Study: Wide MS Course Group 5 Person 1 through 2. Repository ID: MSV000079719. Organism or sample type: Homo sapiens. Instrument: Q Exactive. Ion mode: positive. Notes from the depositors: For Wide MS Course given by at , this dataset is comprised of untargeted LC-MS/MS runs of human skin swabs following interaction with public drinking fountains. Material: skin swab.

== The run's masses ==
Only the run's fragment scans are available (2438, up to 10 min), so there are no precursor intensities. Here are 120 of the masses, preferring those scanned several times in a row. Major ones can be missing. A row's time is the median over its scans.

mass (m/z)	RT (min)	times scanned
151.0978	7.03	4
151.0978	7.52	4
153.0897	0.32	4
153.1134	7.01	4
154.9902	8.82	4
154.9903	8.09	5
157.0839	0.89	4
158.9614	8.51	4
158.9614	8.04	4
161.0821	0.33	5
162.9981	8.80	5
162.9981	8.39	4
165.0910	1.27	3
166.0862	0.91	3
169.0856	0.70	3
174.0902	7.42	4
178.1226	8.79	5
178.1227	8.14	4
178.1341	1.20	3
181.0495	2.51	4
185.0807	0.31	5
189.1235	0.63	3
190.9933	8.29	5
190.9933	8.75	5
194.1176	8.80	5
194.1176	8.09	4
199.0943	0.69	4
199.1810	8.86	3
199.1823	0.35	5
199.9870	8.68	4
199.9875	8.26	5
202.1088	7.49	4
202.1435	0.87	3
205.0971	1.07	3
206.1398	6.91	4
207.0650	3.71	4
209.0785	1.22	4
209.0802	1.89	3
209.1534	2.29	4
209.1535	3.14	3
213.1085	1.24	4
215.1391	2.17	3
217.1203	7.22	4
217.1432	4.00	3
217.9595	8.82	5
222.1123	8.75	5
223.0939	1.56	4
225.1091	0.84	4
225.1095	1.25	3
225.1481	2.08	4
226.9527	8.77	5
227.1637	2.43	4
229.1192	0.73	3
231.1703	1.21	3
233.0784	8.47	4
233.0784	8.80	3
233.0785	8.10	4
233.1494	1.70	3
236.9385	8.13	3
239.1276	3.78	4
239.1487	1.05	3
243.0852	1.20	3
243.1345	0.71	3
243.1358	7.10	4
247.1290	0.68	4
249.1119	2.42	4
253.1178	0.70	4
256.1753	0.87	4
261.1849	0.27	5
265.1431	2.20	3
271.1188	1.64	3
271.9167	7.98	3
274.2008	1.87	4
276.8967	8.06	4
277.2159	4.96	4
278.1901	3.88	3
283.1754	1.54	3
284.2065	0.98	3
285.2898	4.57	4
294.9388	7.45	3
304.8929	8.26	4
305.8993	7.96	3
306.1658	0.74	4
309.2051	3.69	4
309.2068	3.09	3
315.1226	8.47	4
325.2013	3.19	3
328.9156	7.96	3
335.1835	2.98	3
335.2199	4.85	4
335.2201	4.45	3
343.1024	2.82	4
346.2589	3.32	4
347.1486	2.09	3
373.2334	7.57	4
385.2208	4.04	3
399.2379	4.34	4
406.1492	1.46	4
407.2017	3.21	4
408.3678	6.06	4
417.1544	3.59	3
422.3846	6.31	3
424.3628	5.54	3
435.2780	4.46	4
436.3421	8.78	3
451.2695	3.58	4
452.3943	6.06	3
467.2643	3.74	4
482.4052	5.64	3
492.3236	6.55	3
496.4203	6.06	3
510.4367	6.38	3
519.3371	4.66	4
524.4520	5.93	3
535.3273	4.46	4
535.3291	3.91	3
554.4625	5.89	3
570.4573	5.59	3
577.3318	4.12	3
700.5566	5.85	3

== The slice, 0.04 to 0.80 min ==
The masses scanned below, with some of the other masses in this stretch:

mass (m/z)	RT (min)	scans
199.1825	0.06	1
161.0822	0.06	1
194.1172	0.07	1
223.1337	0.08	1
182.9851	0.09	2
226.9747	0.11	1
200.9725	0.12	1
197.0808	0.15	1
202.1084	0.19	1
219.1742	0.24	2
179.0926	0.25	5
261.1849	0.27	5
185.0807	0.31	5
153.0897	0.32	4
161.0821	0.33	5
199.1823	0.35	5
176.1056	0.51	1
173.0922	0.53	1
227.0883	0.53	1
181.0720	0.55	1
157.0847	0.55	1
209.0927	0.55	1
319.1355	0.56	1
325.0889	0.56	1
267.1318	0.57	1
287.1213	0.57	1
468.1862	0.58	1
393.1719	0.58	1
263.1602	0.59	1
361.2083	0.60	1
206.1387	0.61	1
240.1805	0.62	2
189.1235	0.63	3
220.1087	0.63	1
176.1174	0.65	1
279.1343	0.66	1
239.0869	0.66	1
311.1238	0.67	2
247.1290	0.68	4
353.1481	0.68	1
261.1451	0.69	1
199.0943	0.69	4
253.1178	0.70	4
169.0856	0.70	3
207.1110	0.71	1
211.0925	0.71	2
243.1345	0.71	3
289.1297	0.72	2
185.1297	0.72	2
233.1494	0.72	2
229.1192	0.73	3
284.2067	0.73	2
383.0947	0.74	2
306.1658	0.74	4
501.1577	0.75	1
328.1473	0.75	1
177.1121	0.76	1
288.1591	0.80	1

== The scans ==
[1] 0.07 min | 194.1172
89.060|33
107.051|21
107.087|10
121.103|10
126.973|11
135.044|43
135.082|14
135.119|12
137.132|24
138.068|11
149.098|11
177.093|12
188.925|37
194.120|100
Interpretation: Mass differences fit C3H9N to 135.044. Fragments with one fitting formula: 89.060 C4H9O2+. Commonly read as 89.060 (polyethylene glycol unit), though other structures fit. Formula: undetermined. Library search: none.

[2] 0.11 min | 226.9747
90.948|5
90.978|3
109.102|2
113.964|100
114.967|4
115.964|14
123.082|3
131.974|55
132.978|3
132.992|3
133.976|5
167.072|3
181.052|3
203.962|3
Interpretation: Likely inorganic or metal-containing ion.

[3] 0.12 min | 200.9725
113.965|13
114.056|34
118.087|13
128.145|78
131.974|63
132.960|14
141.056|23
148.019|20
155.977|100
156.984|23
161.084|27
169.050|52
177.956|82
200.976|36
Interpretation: Likely inorganic or metal-containing ion.

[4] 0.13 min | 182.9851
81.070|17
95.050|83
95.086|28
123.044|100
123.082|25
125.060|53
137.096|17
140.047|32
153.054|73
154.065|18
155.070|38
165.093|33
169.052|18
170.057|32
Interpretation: Reads as iron adduct ion (FeC5H7N2O2+). This scan alone may not settle the call.

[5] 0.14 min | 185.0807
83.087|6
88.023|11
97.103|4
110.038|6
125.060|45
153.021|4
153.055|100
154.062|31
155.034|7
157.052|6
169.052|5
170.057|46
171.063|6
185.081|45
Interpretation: Likely formula C9H12O4 ([M+H]+, ion C9H13O4+). Class: Phenols.
Peak assignments:
- m/z 185.081 C9H13O4+ (precursor)
- m/z 170.057 C8H10O4+•
- m/z 155.034 C7H7O4+ (C2H6 lost)
- m/z 154.062 C8H10O3+•
- m/z 153.055 C8H9O3+ (CH4O lost)
- m/z 125.060 C7H9O2+ (C2H4O2 lost)

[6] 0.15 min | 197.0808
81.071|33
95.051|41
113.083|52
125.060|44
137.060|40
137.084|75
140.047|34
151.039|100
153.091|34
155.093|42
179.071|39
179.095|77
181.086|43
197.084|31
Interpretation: Likely formula C10H12O4 ([M+H]+, ion C10H13O4+).

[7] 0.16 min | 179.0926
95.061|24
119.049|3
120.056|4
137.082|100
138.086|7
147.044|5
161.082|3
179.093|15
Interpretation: Ion formula C8H11N4O+; adduct and structure open.
Peak assignments:
- m/z 179.093 C8H11N4O+ (precursor)
- m/z 137.082 C6H9N4+ (C2H2O lost)
- m/z 95.061 C5H7N2+ (C3H4N2O lost)

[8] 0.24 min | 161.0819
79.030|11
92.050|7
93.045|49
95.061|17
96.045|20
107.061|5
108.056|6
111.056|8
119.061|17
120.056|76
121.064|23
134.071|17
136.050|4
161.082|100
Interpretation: Ion formula C8H9N4+; adduct and structure open.
Peak assignments:
- m/z 161.082 C8H9N4+ (precursor)
- m/z 134.071 C7H8N3+ (HCN lost)
- m/z 121.064 C6H7N3+•
- m/z 120.056 C6H6N3+ (C2H3N lost)
- m/z 119.061 C7H7N2+ (CH2N2 lost)
- m/z 108.056 C5H6N3+ (C3H3N lost)
- m/z 107.061 C6H7N2+ (C2H2N2 lost)
- m/z 95.061 C5H7N2+ (C3H2N2 lost)
- m/z 93.045 C5H5N2+ (C3H4N2 lost)
- m/z 92.050 C6H6N+ (C2H3N3 lost)
- m/z 79.030 C4H3N2+ (C4H6N2 lost)

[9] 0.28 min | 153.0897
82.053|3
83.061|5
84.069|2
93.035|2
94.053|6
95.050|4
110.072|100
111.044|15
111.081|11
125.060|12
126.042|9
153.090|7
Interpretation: Likely formula C9H12O2 ([M+H]+, ion C9H13O2+).

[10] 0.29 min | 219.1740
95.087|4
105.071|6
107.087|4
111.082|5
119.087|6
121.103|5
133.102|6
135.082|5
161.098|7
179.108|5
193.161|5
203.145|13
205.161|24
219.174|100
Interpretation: Ion formula probably C15H23O+.

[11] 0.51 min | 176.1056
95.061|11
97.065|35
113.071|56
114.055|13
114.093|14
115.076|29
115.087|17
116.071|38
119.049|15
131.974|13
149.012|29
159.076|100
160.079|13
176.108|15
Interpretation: Fragments with one fitting formula: 115.076 C6H11O2+, 97.065 C6H9O+. Formula: undetermined. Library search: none.

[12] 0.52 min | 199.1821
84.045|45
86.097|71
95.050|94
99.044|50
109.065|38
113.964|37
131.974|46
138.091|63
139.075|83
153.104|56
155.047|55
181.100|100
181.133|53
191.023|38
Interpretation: Fragments with one fitting formula: 86.097 C5H12N+, 84.045 C4H6NO+. Commonly read as 86.097 (leucine or isoleucine immonium), 84.045 (glutamate or glutamine fragment), though other structures fit. Formula: undetermined. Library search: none.

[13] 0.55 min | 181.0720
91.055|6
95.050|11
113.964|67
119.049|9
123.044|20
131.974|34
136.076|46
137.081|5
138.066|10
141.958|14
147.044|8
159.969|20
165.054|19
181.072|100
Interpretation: Ion formula probably C7H9N4O2+.

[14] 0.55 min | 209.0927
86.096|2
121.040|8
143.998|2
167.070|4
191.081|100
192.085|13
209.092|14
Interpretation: Ion formula probably C10H13N2O3+.
Peak assignments:
- m/z 209.092 C10H13N2O3+ (precursor)
- m/z 191.081 C10H11N2O2+ (H2O lost)
- m/z 121.040 C6H5N2O+ (C4H8O2 lost)

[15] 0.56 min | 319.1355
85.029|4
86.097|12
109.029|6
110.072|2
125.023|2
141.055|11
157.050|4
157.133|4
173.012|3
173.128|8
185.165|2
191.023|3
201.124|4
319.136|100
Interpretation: Reads as magnesium adduct ion (MgC14H24O5Na+).

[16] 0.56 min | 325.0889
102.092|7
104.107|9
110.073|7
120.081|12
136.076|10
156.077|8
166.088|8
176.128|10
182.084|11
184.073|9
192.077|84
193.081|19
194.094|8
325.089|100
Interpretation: Fragments with one fitting formula: 156.077 C6H10N3O2+, 120.081 C8H10N+, 104.107 C5H14NO+, 102.092 C5H12NO+. Formula: undetermined. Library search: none.

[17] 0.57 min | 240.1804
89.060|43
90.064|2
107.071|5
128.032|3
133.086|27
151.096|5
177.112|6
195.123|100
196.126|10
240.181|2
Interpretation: Likely 3,6,9,12-Tetraoxatetradecan-1-ol, CCOCCOCCOCCOCCO (C10H22O5, [M+NH4]+). Class: Organooxygen compounds.
Ranked candidates for C10H22O5 [M+NH4]+:
- 73% 3,6,9,12-Tetraoxatetradecan-1-ol, CCOCCOCCOCCOCCO
- 27% none of these
Peak assignments:
- m/z 240.181 C10H26NO5+ (precursor)
- m/z 195.123 C8H19O5+ (C2H7N lost)
- m/z 177.112 C8H17O4+
- m/z 151.096 C6H15O4+ (C4H11NO lost)
- m/z 107.071 C4H11O3+
- m/z 89.060 C4H9O2+

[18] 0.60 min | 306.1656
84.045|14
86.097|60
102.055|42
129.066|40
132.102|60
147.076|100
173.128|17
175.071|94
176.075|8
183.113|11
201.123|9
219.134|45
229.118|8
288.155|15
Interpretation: Likely formula C12H23N3O6 ([M+H]+, ion C12H24N3O6+). Class: Polypeptides.
Ranked candidates for C12H23N3O6 [M+H]+:
- 49% Ser-Ser-Leu, CC(C)CC(NC(=O)C(CO)NC(=O)C(N)CO)C(=O)O
- 10% Ser-Ser-Ile, CCC(C)C(NC(=O)C(CO)NC(=O)C(N)CO)C(=O)O
- 41% none of these
Peak assignments:
- m/z 288.155 C12H22N3O5+ (H2O lost)
- m/z 229.118 C10H17N2O4+ (C2H7NO2 lost)
- m/z 219.134 C9H19N2O4+ (C3H5NO2 lost)
- m/z 201.123 C9H17N2O3+
- m/z 183.113 C9H15N2O2+
- m/z 175.071 C6H11N2O4+
- m/z 173.128 C8H17N2O2+
- m/z 147.076 C5H11N2O3+
- m/z 132.102 C6H14NO2+
- m/z 129.066 C5H9N2O2+
- m/z 102.055 C4H8NO2+
- m/z 86.097 C5H12N+
- m/z 84.045 C4H6NO+

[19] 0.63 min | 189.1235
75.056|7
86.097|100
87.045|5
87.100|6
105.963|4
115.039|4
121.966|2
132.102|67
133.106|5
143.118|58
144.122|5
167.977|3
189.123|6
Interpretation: Likely formula C8H16N2O3 ([M+H]+, ion C8H17N2O3+). Class: Carboxylic acids and derivatives.
Ranked candidates for C8H16N2O3 [M+H]+:
- 15% Gly-Ile, CCC(C)C(NC(=O)CN)C(=O)O
- 12% Gly-Leu, CC(C)CC(NC(=O)CN)C(=O)O
- 73% none of these
Peak assignments:
- m/z 189.123 C8H17N2O3+ (precursor)
- m/z 143.118 C7H15N2O+ (CH2O2 lost)
- m/z 132.102 C6H14NO2+ (C2H3NO lost)
- m/z 115.039 C5H7O3+ (C3H10N2 lost)
- m/z 87.045 C4H7O2+
- m/z 86.097 C5H12N+
- m/z 75.056 C2H7N2O+

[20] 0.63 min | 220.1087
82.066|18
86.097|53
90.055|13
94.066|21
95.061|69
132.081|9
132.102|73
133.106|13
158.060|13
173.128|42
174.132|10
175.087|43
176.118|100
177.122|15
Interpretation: Likely formula C11H13N3O2 ([M+H]+, ion C11H14N3O2+).
Peak assignments:
- m/z 176.118 C10H14N3+ (CO2 lost)
- m/z 175.087 C10H11N2O+ (CH3NO lost)
- m/z 158.060 C10H8NO+ (CH6N2O lost)
- m/z 132.081 C9H10N+ (C2H4N2O2 lost)
- m/z 95.061 C5H7N2+
- m/z 94.066 C6H8N+
- m/z 90.055 C3H8NO2+
- m/z 82.066 C5H8N+

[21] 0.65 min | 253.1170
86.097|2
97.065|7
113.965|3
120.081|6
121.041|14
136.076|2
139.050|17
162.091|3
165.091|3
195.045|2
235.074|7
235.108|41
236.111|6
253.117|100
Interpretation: Ion formula probably C12H17N2O4+.
Peak assignments:
- m/z 253.117 C12H17N2O4+ (precursor)
- m/z 235.108 C12H15N2O3+ (H2O lost)
- m/z 165.091 C10H13O2+ (C2H4N2O2 lost)
- m/z 162.091 C10H12NO+ (C2H5NO3 lost)
- m/z 139.050 C6H7N2O2+
- m/z 136.076 C8H10NO+
- m/z 120.081 C8H10N+
- m/z 97.065 C6H9O+
- m/z 86.097 C5H12N+

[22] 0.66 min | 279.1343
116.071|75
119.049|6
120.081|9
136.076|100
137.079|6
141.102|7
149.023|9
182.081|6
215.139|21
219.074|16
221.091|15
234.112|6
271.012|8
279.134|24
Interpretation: C14H18N2O4, [M+H]+: tyrosyl-proline or an isomer (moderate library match). c1cc(CC(N)C(=O)N2CCCC2C(=O)O)ccc1O. (Carboxylic acids and derivatives).
Peak assignments:
- m/z 279.134 C14H19N2O4+ (precursor)
- m/z 234.112 C13H16NO3+ (CH3NO lost)
- m/z 149.023 C8H5O3+
- m/z 136.076 C8H10NO+
- m/z 120.081 C8H10N+
- m/z 119.049 C8H7O+
- m/z 116.071 C5H10NO2+

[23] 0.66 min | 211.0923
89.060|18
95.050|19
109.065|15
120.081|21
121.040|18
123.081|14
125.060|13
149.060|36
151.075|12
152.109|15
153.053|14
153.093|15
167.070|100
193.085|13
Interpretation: Fragments with one fitting formula: 95.050 C6H7O+. Formula: undetermined. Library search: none.

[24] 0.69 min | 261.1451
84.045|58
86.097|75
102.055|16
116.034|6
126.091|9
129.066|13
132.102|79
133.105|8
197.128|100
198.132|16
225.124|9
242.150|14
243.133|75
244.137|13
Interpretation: Likely formula C11H20N2O5 ([M+H]+, ion C11H21N2O5+). Class: Carboxylic acids and derivatives.
Ranked candidates for C11H20N2O5 [M+H]+:
- 43% glutamylisoleucine, CCC(C)C(NC(=O)C(N)CCC(=O)O)C(=O)O
- 3% Glu-Leu, CC(C)CC(NC(=O)C(N)CCC(=O)O)C(=O)O
- 3% gamma-Glu-Ile, CCC(C)C(NC(=O)CCC(N)C(=O)O)C(=O)O
- 51% none of these
Peak assignments:
- m/z 243.133 C11H19N2O4+ (H2O lost)
- m/z 225.124 C11H17N2O3+ (2 H2O lost)
- m/z 197.128 C10H17N2O2+ (CH2O2 + H2O lost)
- m/z 132.102 C6H14NO2+
- m/z 129.066 C5H9N2O2+
- m/z 126.091 C7H12NO+
- m/z 116.034 C4H6NO3+
- m/z 102.055 C4H8NO2+
- m/z 86.097 C5H12N+
- m/z 84.045 C4H6NO+

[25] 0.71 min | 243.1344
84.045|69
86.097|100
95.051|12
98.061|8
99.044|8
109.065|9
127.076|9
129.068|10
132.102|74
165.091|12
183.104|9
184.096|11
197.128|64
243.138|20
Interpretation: Elutes with scan 24, and together they fit one molecule, C11H20N2O5, as [M+H]+ there and [M+H-H2O]+ here. That would make the ion C11H19N2O4+.
Peak assignments:
- m/z 197.128 C10H17N2O2+ (CH2O2 lost)
- m/z 184.096 C9H14NO3+ (C2H5NO lost)
- m/z 165.091 C10H13O2+ (CH6N2O2 lost)
- m/z 132.102 C6H14NO2+
- m/z 127.076 C7H11O2+
- m/z 109.065 C7H9O+
- m/z 99.044 C5H7O2+
- m/z 98.061 C5H8NO+
- m/z 86.097 C5H12N+
- m/z 84.045 C4H6NO+

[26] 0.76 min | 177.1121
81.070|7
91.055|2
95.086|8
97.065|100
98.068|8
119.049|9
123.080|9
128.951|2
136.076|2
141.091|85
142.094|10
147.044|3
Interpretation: Likely formula C8H16O4 ([M+H]+, ion C8H17O4+).
Ranked candidates for C8H16O4 [M+H]+:
- 18% CC(O)C1(O)CCC(O)OC1C (in silico)
- 4% 2,3-Dihydropyrenophorolic acid, CC(O)CCC(O)CCC(=O)O
- 78% none of these
Peak assignments:
- m/z 141.091 C8H13O2+ (2 H2O lost)
- m/z 97.065 C6H9O+
- m/z 95.086 C7H11+
- m/z 81.070 C6H9+

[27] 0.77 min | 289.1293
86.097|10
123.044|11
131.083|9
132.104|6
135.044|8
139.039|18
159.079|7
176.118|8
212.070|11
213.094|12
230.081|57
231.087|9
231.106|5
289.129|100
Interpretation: Ion formula C14H17N4O3+; adduct and structure open.
Peak assignments:
- m/z 289.129 C14H17N4O3+ (precursor)
- m/z 230.081 C13H12NO3+ (CH5N3 lost)
- m/z 212.070 C13H10NO2+ (CH7N3O lost)
- m/z 176.118 C10H14N3+
- m/z 159.079 C9H9N3+•
- m/z 139.039 C7H7O3+
- m/z 135.044 C8H7O2+
- m/z 123.044 C7H7O2+
- m/z 86.097 C5H12N+

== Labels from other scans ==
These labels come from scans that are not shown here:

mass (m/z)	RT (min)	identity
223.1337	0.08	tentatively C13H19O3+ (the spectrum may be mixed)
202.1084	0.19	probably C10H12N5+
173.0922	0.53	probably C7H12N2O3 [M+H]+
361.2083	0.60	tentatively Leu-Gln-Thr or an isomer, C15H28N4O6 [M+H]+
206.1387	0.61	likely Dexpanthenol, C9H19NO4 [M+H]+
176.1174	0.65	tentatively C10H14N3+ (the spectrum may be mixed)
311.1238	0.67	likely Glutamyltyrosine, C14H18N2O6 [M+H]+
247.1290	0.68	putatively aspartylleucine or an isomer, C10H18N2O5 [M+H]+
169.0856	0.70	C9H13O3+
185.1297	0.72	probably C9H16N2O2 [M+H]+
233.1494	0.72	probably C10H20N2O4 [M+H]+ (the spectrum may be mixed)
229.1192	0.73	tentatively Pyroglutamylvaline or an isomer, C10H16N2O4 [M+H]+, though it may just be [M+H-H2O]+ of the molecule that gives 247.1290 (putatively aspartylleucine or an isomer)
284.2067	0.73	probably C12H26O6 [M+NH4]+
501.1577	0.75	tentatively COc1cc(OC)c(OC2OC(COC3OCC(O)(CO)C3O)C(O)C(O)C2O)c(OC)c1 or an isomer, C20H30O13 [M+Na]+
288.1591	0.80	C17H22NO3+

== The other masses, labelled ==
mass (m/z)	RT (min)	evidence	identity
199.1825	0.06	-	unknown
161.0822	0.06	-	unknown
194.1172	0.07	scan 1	unknown
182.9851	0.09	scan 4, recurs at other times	probably an iron adduct ion (perhaps background, or a peak's tail)
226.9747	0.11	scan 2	probably an inorganic or metal-containing ion
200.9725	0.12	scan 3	probably an inorganic or metal-containing ion
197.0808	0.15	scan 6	probably C10H12O4 [M+H]+
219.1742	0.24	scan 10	tentatively C15H23O+
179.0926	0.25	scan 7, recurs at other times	C8H11N4O+ (perhaps background, or a peak's tail)
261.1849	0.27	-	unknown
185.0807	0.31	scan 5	probably C9H12O4 [M+H]+
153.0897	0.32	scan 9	probably C9H12O2 [M+H]+
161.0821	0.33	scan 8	C8H9N4+
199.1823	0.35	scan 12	unknown
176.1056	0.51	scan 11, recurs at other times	unknown (perhaps background, or a peak's tail)
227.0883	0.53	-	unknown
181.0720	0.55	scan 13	tentatively C7H9N4O2+
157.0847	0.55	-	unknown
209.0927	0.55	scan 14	tentatively C10H13N2O3+
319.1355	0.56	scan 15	probably a magnesium adduct ion
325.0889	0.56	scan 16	unknown
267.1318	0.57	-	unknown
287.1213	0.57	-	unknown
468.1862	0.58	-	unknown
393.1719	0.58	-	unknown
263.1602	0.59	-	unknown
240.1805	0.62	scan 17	likely 3,6,9,12-Tetraoxatetradecan-1-ol, C10H22O5 [M+NH4]+, usually a lab contaminant
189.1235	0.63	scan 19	probably C8H16N2O3 [M+H]+
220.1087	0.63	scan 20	probably C11H13N3O2 [M+H]+
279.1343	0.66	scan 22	tentatively tyrosyl-proline or an isomer, C14H18N2O4 [M+H]+
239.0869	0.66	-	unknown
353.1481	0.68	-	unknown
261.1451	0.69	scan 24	probably C11H20N2O5 [M+H]+
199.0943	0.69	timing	probably [M+Na]+ of the molecule that gives 177.1121 (C8H16O4)
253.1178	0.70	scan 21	tentatively C12H17N2O4+
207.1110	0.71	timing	probably [M+Na]+ of the molecule that gives 185.1297 (C9H16N2O2)
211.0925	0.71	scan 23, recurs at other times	unknown (perhaps background, or a peak's tail)
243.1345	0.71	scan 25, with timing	probably [M+H-H2O]+ of the molecule that gives 261.1451 (C11H20N2O5)
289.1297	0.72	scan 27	C14H17N4O3+
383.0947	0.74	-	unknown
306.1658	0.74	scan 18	probably C12H23N3O6 [M+H]+
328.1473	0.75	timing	probably [M+Na]+ of the molecule that gives 306.1658 (C12H23N3O6)
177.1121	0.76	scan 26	probably C8H16O4 [M+H]+

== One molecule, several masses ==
- At 0.69 min, 2 masses probably come from one molecule, C11H20N2O5: 261.1451 [M+H]+ and 243.1345 [M+H-H2O]+.
- At 0.72 min, 2 masses probably come from one molecule, C9H16N2O2: 185.1297 [M+H]+ and 207.1110 [M+Na]+.
- At 0.74 min, 2 masses probably come from one molecule, C12H23N3O6: 306.1658 [M+H]+ and 328.1473 [M+Na]+.
- At 0.76 min, 2 masses probably come from one molecule, C8H16O4: 177.1121 [M+H]+ and 199.0943 [M+Na]+.